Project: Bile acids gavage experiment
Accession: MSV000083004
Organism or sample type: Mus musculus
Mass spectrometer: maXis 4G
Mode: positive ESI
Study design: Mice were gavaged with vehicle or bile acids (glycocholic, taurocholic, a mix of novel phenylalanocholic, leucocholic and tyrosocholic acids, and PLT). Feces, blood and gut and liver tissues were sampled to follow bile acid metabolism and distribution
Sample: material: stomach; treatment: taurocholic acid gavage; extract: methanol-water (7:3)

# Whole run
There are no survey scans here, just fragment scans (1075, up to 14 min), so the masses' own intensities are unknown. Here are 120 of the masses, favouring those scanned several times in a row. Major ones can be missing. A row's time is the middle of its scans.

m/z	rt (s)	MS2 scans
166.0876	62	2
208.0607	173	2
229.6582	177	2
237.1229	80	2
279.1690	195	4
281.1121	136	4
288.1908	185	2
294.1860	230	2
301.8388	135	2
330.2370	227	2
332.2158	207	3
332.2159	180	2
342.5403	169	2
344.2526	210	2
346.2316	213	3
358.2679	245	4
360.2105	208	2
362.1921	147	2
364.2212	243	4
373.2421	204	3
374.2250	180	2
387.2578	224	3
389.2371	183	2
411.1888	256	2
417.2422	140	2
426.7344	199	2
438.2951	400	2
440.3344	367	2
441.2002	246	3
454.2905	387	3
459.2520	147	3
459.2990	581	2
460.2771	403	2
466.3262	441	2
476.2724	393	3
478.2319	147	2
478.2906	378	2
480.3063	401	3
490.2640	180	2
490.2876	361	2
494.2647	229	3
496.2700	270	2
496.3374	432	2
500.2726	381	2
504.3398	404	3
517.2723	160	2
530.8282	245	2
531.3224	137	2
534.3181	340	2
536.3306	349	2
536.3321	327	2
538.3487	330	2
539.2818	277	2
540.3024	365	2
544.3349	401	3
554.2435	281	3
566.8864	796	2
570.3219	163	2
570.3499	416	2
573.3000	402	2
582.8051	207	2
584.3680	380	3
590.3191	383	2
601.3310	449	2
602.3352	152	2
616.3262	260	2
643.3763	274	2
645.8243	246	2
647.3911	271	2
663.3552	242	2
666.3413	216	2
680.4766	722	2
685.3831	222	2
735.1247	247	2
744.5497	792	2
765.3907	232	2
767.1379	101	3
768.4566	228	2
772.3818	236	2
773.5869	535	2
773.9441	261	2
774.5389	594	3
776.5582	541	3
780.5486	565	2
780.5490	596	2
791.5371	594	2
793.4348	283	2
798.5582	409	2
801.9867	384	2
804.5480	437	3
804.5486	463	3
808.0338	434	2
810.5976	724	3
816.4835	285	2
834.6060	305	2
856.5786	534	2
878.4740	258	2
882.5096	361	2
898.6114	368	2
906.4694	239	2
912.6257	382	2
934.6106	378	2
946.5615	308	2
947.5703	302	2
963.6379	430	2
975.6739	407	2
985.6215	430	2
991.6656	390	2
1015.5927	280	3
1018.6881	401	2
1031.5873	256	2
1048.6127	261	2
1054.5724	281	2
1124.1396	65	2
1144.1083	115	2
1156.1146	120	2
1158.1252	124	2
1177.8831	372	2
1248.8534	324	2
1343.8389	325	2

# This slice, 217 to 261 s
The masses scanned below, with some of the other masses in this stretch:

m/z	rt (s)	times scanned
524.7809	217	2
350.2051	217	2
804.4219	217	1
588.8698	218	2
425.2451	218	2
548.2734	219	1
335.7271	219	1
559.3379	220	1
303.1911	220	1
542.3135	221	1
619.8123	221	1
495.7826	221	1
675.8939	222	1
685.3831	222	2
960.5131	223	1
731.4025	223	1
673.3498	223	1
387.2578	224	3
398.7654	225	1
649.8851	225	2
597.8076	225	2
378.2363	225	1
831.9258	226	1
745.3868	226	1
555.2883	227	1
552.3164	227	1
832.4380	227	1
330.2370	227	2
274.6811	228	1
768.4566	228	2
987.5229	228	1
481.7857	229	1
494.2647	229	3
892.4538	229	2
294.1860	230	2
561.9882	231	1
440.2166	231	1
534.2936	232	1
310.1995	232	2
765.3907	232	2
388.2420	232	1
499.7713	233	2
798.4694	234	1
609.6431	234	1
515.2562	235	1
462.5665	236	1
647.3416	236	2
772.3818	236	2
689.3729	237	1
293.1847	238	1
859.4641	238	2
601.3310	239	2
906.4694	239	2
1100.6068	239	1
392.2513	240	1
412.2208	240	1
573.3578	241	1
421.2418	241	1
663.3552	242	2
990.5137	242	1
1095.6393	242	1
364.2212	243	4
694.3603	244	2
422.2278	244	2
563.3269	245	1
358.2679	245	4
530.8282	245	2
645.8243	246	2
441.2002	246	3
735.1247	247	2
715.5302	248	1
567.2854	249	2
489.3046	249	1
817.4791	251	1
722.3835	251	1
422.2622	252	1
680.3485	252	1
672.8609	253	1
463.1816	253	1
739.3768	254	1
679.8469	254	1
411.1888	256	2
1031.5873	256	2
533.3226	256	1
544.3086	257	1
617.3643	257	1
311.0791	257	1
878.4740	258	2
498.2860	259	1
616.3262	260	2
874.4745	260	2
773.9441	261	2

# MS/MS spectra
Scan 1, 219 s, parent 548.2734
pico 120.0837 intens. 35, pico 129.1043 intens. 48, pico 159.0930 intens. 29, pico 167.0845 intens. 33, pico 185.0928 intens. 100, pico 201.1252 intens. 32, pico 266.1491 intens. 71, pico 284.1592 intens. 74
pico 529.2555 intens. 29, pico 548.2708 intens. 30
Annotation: Formula: undetermined. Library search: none.

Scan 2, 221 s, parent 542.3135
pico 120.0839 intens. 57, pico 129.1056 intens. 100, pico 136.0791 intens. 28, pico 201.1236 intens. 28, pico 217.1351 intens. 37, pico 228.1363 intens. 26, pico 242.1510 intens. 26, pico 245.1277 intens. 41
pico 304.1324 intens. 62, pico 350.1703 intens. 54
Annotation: Formula: undetermined. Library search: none.

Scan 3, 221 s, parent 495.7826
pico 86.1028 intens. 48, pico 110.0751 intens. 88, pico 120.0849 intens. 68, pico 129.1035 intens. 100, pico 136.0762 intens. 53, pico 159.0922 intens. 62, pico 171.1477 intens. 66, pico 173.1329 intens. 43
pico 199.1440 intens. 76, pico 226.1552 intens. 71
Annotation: Small ions: 173.1329 C13H17+, 159.0922 C10H11N2+, 136.0762 C8H10NO+. Formula: undetermined. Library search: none.

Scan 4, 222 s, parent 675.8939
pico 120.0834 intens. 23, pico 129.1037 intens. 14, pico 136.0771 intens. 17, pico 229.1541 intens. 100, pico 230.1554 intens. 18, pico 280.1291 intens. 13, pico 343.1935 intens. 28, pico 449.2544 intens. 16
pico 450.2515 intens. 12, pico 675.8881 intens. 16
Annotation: Formula: undetermined. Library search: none.

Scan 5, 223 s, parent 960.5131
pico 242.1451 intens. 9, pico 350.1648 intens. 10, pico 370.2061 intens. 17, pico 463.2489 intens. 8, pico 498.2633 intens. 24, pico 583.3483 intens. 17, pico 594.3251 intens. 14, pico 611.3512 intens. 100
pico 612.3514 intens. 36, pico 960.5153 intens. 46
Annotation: Assigned product ions: 583.3483 C31H51O10+, 498.2633 C32H36NO4+, 463.2489 C29H35O5+, 370.2061 C15H32NO9+. Best ion formula, uncertain: C47H78NO19+.

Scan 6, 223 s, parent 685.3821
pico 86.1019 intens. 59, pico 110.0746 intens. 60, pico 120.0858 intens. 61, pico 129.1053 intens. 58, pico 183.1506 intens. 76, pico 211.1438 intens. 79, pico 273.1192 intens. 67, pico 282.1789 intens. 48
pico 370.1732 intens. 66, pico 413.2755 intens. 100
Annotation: Formula: undetermined. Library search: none.

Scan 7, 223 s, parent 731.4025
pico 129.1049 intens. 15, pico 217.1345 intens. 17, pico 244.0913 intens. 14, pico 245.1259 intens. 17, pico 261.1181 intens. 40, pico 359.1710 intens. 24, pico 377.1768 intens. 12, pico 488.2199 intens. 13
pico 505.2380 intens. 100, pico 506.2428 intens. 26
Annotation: Likely formula C35H54N8O9 ([M+H]+, ion C35H55N8O9+). Class: Polypeptides.

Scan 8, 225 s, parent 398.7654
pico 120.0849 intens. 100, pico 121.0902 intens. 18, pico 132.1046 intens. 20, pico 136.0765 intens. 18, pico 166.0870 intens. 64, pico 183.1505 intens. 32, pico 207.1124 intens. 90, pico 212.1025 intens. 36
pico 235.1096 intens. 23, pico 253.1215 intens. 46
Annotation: Small ions: 166.0870 C9H12NO2+, 136.0765 C8H10NO+. Formula: undetermined. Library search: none.

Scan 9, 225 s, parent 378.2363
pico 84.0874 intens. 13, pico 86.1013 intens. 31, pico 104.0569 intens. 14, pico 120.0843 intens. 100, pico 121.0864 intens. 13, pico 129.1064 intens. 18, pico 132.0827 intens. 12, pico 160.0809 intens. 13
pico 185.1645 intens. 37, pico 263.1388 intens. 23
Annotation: Assigned ions: 263.1388 C14H19N2O3+, 185.1645 C10H21N2O+. Likely formula C20H31N3O4 ([M+H]+, ion C20H32N3O4+). Much of the strong signal is not assigned to this ion.

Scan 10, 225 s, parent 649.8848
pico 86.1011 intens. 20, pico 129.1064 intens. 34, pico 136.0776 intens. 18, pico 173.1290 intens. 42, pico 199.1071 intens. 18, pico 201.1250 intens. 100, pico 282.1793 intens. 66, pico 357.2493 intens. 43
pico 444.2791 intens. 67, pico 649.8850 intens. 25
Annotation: Formula: undetermined. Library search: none.

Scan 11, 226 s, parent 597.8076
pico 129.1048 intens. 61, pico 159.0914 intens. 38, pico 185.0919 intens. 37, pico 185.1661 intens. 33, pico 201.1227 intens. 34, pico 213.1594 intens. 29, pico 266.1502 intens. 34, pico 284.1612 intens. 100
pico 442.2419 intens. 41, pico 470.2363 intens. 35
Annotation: Small ions: 159.0914 C10H11N2+. Formula: undetermined. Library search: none.

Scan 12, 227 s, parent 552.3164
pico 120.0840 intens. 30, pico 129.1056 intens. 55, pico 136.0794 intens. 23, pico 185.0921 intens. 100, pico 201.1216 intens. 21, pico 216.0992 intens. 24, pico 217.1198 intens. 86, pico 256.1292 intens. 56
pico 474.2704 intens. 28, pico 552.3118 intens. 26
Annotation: Formula: undetermined. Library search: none.

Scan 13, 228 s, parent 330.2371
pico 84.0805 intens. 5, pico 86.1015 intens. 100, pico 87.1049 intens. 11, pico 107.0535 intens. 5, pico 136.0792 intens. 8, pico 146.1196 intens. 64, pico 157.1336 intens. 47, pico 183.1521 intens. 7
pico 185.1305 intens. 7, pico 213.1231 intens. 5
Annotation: Best ion formula, uncertain: C16H32N3O4+. Much of the strong signal is not assigned to this ion.

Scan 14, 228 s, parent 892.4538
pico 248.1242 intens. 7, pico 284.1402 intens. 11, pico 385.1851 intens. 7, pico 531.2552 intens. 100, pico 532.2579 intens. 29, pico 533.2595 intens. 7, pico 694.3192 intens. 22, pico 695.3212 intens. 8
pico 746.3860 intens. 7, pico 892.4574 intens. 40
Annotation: Likely CC(C)C(N)C(=O)NC(C(=O)NC(Cc1ccc(O)cc1)C(=O)N1CCCC1C(=O)NC(Cc1c[nH]c2ccccc12)C(=O)NC(C(=O)NC(CCC(N)=O)C(=O)O)C(C)O)C(C)C or a close isomer (C44H61N9O11, [M+H]+). Class: Polypeptides.

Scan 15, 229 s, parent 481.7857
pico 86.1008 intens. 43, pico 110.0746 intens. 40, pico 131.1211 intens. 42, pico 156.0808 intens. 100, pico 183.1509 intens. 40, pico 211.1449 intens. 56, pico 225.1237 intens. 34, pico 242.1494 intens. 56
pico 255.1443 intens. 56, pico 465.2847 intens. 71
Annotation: Small ions: 156.0808 C11H10N+. Formula: undetermined. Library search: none.

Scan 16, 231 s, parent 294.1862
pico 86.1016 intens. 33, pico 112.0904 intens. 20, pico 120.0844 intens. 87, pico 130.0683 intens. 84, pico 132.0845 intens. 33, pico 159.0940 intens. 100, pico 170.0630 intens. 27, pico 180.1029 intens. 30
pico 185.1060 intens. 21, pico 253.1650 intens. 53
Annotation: Formula: undetermined. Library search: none.

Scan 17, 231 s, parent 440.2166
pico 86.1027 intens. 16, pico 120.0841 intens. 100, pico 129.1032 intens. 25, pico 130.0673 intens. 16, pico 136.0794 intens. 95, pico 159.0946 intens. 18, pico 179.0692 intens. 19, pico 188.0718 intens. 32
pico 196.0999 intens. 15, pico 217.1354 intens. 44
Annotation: Best ion formula, uncertain: C24H30N3O5+. Much of the strong signal is not assigned to this ion.

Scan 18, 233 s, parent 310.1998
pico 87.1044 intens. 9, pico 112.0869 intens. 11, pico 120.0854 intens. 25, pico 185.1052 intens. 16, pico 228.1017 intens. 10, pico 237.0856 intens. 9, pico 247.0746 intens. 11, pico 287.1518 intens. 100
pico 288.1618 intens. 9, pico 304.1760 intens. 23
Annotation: Best ion formula, uncertain: C17H28NO4+. Much of the strong signal is not assigned to this ion.

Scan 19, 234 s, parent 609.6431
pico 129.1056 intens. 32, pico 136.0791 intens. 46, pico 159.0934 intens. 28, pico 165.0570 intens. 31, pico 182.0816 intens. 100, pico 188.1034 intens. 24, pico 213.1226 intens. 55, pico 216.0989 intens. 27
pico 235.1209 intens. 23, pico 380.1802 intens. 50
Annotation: Formula: undetermined. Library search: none.

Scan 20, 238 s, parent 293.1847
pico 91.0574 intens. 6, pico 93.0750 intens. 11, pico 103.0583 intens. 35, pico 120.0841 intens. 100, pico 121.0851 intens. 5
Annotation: Best ion formula, uncertain: C16H25N2O3+. The call may need more than this one scan. Much of the strong signal is not assigned to this ion.

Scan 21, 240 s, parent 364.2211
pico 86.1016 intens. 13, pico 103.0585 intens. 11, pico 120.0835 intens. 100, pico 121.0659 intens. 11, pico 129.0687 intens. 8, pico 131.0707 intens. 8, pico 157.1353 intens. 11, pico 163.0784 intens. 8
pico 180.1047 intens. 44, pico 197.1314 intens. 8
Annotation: Best ion formula, uncertain: C19H30N3O4+. Much of the strong signal is not assigned to this ion.

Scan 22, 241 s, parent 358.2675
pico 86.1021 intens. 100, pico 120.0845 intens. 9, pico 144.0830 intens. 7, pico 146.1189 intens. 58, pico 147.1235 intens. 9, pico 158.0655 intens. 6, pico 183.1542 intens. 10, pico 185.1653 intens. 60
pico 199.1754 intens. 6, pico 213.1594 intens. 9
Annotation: Best ion formula, uncertain: C18H36N3O4+. A better scan would help confirm this.

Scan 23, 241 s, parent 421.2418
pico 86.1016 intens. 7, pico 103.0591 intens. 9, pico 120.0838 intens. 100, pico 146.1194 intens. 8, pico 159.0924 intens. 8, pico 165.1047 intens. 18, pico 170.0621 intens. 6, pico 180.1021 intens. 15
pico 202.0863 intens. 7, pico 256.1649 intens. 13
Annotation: Best ion formula, uncertain: C21H33N4O5+. Much of the strong signal is not assigned to this ion.

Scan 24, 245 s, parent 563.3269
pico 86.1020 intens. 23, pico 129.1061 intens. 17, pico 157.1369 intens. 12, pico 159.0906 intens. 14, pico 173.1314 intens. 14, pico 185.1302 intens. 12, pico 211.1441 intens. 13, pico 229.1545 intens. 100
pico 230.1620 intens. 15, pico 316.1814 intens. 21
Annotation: Formula: undetermined. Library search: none.

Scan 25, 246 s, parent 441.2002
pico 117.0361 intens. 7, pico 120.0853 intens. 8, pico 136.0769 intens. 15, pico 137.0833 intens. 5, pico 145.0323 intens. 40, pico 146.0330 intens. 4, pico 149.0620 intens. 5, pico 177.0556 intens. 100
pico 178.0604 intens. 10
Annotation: Likely Diferuloyl putrescine, COc1cc(C=CC(=O)NCCCCNC(=O)C=Cc2ccc(O)c(OC)c2)ccc1O or a close isomer (C24H28N2O6, [M+H]+). A better scan would help confirm this.
Candidates for C24H28N2O6 [M+H]+, with the chance of each: Diferuloyl putrescine, COc1cc(C=CC(=O)NCCCCNC(=O)C=Cc2ccc(O)c(OC)c2)ccc1O 42%; COc1ccc(C=CC(=O)NCCCCNC(=O)C=Cc2ccc(OC)c(O)c2)cc1O 12%; none of these 46%

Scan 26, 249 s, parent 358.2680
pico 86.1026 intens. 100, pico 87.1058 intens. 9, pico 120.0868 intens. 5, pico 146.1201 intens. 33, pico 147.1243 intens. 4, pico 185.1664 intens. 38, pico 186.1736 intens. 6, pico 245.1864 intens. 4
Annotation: Best ion formula, uncertain: C18H36N3O4+. A better scan would help confirm this. Much of the strong signal is not assigned to this ion.

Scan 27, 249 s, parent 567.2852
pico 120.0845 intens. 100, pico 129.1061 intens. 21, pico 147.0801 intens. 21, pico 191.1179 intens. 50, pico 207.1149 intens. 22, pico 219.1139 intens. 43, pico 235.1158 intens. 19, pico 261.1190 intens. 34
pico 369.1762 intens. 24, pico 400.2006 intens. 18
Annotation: Best ion formula, uncertain: C24H39N8O8+.

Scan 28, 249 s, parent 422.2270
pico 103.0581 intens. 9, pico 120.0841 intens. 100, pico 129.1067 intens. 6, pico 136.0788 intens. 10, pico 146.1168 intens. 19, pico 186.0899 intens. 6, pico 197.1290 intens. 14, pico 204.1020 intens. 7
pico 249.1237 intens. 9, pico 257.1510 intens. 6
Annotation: Best ion formula, uncertain: C21H32N3O6+. Much of the strong signal is not assigned to this ion.

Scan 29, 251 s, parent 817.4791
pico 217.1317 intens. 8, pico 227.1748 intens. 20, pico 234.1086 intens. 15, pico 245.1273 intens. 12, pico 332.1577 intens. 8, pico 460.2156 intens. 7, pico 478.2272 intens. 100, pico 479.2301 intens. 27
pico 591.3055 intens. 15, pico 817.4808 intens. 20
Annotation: Fragment formulas: 478.2272 C17H32N7O9+, 234.1086 C8H16N3O5+, 227.1748 C12H23N2O2+. Likely formula C40H64N8O10 ([M+H]+, ion C40H65N8O10+).

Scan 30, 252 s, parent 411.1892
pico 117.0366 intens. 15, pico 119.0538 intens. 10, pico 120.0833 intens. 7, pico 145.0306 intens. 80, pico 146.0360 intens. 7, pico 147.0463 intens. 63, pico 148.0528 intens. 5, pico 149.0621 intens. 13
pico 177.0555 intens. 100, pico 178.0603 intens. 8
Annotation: Ion formula C23H27N2O5+; adduct and structure open. A better scan would help confirm this. Much of the strong signal is not assigned to this ion.

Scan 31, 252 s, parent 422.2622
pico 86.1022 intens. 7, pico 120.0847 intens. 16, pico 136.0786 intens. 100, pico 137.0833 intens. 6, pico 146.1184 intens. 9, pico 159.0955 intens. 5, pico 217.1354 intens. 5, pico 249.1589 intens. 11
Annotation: Best ion formula, uncertain: C22H36N3O5+. Much of the strong signal is not assigned to this ion.

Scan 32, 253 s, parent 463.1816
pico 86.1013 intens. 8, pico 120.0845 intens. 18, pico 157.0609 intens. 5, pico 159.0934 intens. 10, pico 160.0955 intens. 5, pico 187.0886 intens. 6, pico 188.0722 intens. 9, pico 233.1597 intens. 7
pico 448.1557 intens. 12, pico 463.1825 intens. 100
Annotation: Ion formula C24H28N2NaO6+; adduct and structure open. This ion alone may not settle the call.

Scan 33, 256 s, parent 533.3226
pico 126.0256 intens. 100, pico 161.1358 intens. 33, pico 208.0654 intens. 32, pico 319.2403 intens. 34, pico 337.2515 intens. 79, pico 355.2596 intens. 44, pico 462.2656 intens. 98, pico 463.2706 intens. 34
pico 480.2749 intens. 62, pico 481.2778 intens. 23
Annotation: Tentatively taurohyocholic acid, CC(CCC(=O)NCCS(=O)(=O)O)C1CCC2C3C(O)C(O)C4CC(O)CCC4(C)C3CCC12C (C26H45NO7S, [M+NH4]+). Class: Steroids and steroid derivatives.
Candidates for C26H45NO7S [M+NH4]+, with the chance of each: taurohyocholic acid, CC(CCC(=O)NCCS(=O)(=O)O)C1CCC2C3C(O)C(O)C4CC(O)CCC4(C)C3CCC12C 67%; CC(CCC(=O)NCCS(=O)(=O)O)C1CCC2C3(O)CCC4CC(O)CCC4(C)C3CC(O)C12C 5%; none of these 28%

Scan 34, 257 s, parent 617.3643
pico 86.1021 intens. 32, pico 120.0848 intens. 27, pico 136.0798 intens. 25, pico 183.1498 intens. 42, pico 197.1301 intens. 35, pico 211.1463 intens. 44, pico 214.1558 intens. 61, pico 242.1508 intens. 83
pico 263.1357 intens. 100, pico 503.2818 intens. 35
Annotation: Likely formula C31H48N6O7 ([M+H]+, ion C31H49N6O7+). A better scan would help confirm this.

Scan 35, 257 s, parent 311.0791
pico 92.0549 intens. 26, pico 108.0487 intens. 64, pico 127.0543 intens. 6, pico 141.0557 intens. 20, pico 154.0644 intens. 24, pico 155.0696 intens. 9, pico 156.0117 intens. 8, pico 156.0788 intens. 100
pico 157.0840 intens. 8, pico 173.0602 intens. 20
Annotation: Likely Sulfadimethoxine, COc1cc(NS(=O)(=O)c2ccc(N)cc2)nc(OC)n1 (C12H14N4O4S, [M+H]+). Class: Benzene and substituted derivatives.
Candidates for C12H14N4O4S [M+H]+, with the chance of each: Sulfadimethoxine, COc1cc(NS(=O)(=O)c2ccc(N)cc2)nc(OC)n1 80%; Sulfadoxine, COc1ncnc(NS(=O)(=O)c2ccc(N)cc2)c1OC 8%; sulphamoprine, COc1cc(OC)nc(NS(=O)(=O)c2ccc(N)cc2)n1 7%; none of these 5%

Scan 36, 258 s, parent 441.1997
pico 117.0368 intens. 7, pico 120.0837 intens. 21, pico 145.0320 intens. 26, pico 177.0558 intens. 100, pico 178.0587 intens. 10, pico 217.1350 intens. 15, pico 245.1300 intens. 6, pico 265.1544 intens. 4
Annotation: Tentatively Diferuloyl putrescine, COc1cc(C=CC(=O)NCCCCNC(=O)C=Cc2ccc(O)c(OC)c2)ccc1O or a related isomer (C24H28N2O6, [M+H]+). A better scan would help confirm this.
Candidates for C24H28N2O6 [M+H]+, with the chance of each: Diferuloyl putrescine, COc1cc(C=CC(=O)NCCCCNC(=O)C=Cc2ccc(O)c(OC)c2)ccc1O 32%; COc1cc(C=CC(=O)N(CCCCN)C(=O)C=Cc2ccc(O)c(OC)c2)ccc1O 3%; none of these 65%

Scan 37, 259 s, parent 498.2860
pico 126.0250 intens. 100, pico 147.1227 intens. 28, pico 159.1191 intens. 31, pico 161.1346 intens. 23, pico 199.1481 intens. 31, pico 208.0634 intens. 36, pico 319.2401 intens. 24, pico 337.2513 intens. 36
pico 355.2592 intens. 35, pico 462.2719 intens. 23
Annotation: Assigned product ions: 208.0634 C7H14NO4S+, 199.1481 C15H19+. Ion formula C26H44NO6S+; adduct and structure open.

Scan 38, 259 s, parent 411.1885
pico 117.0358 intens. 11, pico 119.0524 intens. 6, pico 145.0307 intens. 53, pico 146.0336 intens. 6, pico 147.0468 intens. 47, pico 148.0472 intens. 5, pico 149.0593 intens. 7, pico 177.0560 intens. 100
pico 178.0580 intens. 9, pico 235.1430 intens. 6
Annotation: Ion formula C23H27N2O5+; adduct and structure open. A better scan would help confirm this. Much of the strong signal is not assigned to this ion.

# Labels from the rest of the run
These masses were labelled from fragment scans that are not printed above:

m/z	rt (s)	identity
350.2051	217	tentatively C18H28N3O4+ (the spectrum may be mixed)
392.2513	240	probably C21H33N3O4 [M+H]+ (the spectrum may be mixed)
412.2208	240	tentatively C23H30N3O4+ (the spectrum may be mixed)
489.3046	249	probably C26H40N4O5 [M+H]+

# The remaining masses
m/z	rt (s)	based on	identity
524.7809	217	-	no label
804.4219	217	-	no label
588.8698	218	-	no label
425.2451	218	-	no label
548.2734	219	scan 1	no label
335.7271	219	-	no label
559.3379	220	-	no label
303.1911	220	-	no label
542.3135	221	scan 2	no label
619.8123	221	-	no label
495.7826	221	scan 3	no label
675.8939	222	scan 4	no label
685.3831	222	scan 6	no label
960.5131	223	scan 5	tentatively C47H78NO19+
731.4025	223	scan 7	probably C35H54N8O9 [M+H]+
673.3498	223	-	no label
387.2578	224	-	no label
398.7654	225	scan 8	no label
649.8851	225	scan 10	no label
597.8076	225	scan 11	no label
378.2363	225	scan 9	probably C20H31N3O4 [M+H]+ (the spectrum may be mixed)
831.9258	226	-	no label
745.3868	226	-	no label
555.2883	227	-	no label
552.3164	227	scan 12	no label
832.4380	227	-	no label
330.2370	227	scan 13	tentatively C16H32N3O4+ (the spectrum may be mixed)
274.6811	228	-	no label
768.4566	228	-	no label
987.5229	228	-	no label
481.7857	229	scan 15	no label
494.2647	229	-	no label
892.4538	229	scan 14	likely CC(C)C(N)C(=O)NC(C(=O)NC(Cc1ccc(O)cc1)C(=O)N1CCCC1C(=O)NC(Cc1c[nH]c2ccccc12)C(=O)NC(C(=O)NC(CCC(N)=O)C(=O)O)C(C)O)C(C)C or an isomer, C44H61N9O11 [M+H]+
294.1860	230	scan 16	no label
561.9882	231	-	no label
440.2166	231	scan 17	tentatively C24H30N3O5+ (the spectrum may be mixed)
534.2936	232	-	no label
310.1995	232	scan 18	tentatively C17H28NO4+ (the spectrum may be mixed)
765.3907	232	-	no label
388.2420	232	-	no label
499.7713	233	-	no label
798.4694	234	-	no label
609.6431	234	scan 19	no label
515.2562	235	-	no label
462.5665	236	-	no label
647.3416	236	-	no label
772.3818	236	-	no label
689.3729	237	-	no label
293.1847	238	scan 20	tentatively C16H25N2O3+ (the spectrum may be mixed)
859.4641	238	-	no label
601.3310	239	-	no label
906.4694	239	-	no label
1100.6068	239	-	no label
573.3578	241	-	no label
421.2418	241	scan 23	tentatively C21H33N4O5+ (the spectrum may be mixed)
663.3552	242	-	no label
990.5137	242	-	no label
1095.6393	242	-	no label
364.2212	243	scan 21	tentatively C19H30N3O4+ (the spectrum may be mixed)
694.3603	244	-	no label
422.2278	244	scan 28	tentatively C21H32N3O6+ (the spectrum may be mixed)
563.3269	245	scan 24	no label
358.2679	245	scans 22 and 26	tentatively C18H36N3O4+
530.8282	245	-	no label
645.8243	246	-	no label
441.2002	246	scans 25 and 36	likely Diferuloyl putrescine or an isomer, C24H28N2O6 [M+H]+
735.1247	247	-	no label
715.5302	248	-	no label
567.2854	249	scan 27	tentatively C24H39N8O8+
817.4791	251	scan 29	probably C40H64N8O10 [M+H]+
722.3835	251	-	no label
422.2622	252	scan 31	tentatively C22H36N3O5+ (the spectrum may be mixed)
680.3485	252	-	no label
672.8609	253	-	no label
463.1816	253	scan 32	probably C24H28N2NaO6+
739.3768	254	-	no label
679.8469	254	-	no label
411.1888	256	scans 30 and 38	probably C23H27N2O5+ (the spectrum may be mixed)
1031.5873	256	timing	probably [2M+H]+ of the molecule that gives 533.3226 (tentatively taurohyocholic acid)
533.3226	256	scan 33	tentatively taurohyocholic acid, C26H45NO7S [M+NH4]+
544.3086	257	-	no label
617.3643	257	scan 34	probably C31H48N6O7 [M+H]+
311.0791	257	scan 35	likely Sulfadimethoxine, C12H14N4O4S [M+H]+, often an added standard
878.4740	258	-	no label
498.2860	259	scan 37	probably C26H44NO6S+
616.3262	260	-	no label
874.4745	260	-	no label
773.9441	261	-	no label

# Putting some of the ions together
- At 256 s, 2 masses probably come from one molecule, tentatively taurohyocholic acid (C26H45NO7S): 533.3226 [M+NH4]+ and 1031.5873 [2M+H]+.